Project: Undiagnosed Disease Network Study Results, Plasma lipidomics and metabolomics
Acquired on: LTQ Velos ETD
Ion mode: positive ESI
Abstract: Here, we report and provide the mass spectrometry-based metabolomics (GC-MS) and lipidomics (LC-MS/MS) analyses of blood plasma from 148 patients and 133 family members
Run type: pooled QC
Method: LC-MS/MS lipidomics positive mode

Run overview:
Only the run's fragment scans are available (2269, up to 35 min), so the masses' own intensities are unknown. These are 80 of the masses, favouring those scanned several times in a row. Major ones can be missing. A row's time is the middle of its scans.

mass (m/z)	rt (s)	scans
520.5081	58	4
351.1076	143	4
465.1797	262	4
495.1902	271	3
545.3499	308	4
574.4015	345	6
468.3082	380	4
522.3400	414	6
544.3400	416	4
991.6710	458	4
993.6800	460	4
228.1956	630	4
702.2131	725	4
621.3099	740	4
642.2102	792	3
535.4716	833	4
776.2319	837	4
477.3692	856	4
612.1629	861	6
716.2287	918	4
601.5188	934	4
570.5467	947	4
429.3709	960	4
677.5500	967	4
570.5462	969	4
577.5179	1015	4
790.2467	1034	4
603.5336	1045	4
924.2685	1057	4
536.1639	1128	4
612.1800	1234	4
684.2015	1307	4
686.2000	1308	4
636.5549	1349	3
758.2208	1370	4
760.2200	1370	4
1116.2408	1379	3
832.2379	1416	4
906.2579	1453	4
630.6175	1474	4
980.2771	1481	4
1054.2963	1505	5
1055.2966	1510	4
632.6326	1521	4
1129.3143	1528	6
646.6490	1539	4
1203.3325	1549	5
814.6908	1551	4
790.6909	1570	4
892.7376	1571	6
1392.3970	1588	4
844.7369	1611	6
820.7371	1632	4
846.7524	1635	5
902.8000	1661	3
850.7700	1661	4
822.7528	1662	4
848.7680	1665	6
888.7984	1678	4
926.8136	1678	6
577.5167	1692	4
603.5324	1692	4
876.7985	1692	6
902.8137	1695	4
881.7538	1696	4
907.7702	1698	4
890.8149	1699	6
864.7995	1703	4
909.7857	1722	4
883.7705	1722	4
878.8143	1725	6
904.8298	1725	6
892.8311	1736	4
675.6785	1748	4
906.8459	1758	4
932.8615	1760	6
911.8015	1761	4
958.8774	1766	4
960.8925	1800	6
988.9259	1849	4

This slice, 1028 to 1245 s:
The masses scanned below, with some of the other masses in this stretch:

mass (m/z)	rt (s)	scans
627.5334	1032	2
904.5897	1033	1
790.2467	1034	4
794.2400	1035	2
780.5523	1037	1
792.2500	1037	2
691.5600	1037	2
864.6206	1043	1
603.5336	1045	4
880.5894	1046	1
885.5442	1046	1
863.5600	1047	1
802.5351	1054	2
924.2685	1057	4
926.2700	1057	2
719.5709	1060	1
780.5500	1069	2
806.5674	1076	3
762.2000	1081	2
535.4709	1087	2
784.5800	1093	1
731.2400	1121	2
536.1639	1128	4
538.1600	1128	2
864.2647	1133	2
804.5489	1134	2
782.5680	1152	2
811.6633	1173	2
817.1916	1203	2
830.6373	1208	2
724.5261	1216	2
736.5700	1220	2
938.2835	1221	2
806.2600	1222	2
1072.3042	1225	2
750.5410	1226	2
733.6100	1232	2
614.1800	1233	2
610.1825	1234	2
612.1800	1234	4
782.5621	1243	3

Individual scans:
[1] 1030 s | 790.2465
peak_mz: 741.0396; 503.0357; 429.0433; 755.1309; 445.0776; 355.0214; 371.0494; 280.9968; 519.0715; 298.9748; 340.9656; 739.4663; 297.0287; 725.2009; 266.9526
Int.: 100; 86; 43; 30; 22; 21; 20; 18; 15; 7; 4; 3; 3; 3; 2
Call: Reads as siloxane background ion. This scan alone may not settle the call.

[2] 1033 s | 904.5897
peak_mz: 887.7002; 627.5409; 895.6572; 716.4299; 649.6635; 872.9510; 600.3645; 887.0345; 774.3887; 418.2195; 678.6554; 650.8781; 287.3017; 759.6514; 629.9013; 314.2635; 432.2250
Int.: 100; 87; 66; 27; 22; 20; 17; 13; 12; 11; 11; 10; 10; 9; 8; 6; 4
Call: Tentative composition C47H87NO13P+.

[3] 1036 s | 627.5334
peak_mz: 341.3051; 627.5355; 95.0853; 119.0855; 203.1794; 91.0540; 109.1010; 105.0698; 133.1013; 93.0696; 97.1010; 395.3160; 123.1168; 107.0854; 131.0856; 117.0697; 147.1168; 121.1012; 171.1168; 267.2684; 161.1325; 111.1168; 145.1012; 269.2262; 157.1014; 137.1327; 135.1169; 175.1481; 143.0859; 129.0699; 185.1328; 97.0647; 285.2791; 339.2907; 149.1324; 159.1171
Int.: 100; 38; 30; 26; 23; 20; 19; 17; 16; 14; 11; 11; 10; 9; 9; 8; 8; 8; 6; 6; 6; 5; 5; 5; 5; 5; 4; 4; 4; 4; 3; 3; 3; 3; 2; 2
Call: Tentative composition C41H71O4+.
Peak formulas, by exact mass: 91.0540 = C7H7+; 93.0696 = C7H9+; 95.0853 = C7H11+; 97.1010 = C7H13+; 105.0698 = C8H9+; 107.0854 = C8H11+; 109.1010 = C8H13+; 111.1168 = C8H15+; 117.0697 = C9H9+; 119.0855 = C9H11+; 121.1012 = C9H13+; 123.1168 = C9H15+; 131.0856 = C10H11+; 133.1013 = C10H13+; 135.1169 = C10H15+; 137.1327 = C10H17+; 145.1012 = C11H13+; 147.1168 = C11H15+; 157.1014 = C12H13+; 161.1325 = C12H17+; 171.1168 = C13H15+; 175.1481 = C13H19+; 203.1794 = C15H23+; 267.2684 = C18H35O+; 269.2262 = C20H29+; 341.3051 = C21H41O3+; 395.3160 = C24H43O4+; 627.5355 = precursor

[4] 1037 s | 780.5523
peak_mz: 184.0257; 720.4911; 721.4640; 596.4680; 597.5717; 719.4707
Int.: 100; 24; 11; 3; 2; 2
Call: Tentative composition C44H79NO8P+. This scan alone may not settle the call.

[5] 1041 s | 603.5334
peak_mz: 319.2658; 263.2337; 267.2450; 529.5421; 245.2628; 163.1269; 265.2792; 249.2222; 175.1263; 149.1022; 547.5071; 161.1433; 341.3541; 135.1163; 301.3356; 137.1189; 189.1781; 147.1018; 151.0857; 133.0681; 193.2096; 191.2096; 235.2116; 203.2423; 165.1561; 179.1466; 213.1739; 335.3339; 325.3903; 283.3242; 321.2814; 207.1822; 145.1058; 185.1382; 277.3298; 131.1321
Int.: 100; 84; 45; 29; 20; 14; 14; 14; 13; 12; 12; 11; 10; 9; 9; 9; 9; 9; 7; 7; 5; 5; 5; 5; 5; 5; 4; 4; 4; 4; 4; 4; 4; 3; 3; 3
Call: Tentative composition C39H71O4+.

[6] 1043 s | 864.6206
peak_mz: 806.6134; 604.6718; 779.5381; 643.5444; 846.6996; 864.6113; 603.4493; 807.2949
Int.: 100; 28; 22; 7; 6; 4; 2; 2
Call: Tentative composition C46H90NO11S+. This scan alone may not settle the call.
Peak formulas, by exact mass: 806.6134 = C44H88NO9S+ (C2H2O2 lost)

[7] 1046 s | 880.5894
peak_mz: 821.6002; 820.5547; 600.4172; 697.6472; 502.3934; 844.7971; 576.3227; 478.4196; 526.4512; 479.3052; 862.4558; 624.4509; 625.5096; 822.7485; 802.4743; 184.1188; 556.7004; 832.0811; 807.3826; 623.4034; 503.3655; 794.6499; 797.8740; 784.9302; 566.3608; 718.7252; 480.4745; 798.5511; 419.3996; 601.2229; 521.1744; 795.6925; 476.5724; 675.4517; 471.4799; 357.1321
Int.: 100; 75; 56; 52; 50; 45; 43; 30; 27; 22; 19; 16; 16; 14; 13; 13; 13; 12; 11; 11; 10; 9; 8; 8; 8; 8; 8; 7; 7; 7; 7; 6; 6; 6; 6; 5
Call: Tentative composition C45H87NO13P+. This scan alone may not settle the call.

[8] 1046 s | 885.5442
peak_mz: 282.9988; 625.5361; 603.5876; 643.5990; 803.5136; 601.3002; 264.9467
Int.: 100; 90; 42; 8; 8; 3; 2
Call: Tentative composition C45H83NaO13P+. This scan alone may not settle the call.
Peak formulas, by exact mass: 603.5876 = C44H75+; 625.5361 = C36H74NaO6+

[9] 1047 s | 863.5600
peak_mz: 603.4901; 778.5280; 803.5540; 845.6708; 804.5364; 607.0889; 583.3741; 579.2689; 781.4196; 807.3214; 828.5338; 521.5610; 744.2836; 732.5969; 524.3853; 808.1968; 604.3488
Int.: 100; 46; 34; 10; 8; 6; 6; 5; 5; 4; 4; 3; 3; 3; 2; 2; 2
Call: Likely formula C45H83O13P ([M+H]+, ion C45H84O13P+). This scan alone may not settle the call.
Peak formulas, by exact mass: 583.3741 = C32H56O7P+; 603.4901 = C38H68O3P+

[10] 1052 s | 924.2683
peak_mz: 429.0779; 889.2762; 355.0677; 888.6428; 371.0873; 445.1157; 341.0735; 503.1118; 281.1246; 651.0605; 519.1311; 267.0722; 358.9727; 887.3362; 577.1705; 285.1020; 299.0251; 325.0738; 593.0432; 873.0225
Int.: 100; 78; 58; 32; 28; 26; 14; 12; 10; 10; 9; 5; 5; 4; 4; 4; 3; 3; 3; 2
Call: Reads as siloxane background ion. This scan alone may not settle the call.

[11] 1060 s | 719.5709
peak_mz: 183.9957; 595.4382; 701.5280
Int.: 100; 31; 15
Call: Tentative composition C39H80N2O7P+. This scan alone may not settle the call.

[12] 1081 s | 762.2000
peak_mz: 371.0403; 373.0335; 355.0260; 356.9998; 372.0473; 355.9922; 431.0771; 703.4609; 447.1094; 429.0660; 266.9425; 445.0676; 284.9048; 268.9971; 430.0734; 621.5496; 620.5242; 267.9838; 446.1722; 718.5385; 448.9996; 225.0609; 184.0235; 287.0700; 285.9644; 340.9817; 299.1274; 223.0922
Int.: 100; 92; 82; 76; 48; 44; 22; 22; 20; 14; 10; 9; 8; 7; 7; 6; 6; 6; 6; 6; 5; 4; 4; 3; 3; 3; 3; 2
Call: Reads as siloxane background ion. This scan alone may not settle the call.

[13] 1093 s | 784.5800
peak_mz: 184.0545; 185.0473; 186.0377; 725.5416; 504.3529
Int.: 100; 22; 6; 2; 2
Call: Tentative composition C42H84NNaO8P+.

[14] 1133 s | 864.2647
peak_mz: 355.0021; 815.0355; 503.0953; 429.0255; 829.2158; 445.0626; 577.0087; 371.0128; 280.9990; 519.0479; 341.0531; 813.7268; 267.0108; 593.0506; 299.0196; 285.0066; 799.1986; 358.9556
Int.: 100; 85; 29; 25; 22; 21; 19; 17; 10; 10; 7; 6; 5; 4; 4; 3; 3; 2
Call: Reads as siloxane background ion. This scan alone may not settle the call.

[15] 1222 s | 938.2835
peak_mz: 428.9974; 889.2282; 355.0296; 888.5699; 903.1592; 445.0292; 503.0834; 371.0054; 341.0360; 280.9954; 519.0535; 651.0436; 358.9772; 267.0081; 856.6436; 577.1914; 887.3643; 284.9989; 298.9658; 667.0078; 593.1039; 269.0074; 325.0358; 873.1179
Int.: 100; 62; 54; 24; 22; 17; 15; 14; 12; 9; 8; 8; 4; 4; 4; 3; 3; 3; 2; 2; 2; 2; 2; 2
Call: Reads as siloxane background ion. This scan alone may not settle the call.

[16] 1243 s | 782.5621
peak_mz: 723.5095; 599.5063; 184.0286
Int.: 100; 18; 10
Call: Composition C42H82NNaO8P+; not identified further. This scan alone may not settle the call. Much of the strong signal is not assigned to this ion.

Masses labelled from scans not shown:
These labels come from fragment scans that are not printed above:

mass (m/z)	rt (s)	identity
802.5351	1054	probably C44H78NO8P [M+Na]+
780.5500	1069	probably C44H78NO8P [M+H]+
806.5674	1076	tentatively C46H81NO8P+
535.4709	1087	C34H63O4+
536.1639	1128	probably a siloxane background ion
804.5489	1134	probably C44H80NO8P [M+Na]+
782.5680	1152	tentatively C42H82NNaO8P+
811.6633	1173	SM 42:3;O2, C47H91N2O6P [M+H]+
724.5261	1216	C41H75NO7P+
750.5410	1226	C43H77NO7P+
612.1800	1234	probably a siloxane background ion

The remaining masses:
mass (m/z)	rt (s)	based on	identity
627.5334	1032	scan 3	tentatively C41H71O4+
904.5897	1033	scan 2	tentatively C47H87NO13P+
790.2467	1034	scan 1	probably a siloxane background ion
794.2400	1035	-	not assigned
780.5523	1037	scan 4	tentatively C44H79NO8P+
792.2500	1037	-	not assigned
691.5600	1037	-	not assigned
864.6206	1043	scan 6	tentatively C46H90NO11S+
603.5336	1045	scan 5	tentatively C39H71O4+
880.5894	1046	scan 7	tentatively C45H87NO13P+
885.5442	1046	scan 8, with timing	probably [M+Na]+ of the molecule that gives 863.5600 (C45H83O13P)
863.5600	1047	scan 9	probably C45H83O13P [M+H]+
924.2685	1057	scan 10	probably a siloxane background ion
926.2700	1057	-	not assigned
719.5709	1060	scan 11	tentatively C39H80N2O7P+
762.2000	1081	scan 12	probably a siloxane background ion
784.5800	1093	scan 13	tentatively C42H84NNaO8P+
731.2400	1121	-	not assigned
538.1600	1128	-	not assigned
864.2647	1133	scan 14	probably a siloxane background ion
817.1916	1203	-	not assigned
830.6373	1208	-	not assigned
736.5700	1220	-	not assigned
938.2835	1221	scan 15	probably a siloxane background ion
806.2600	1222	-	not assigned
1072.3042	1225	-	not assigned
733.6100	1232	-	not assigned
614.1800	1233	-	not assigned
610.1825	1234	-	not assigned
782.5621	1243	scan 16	probably C42H82NNaO8P+ (the spectrum may be mixed)

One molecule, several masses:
- At 1047 s, 2 masses probably come from one molecule, C45H83O13P: 863.5600 [M+H]+ and 885.5442 [M+Na]+.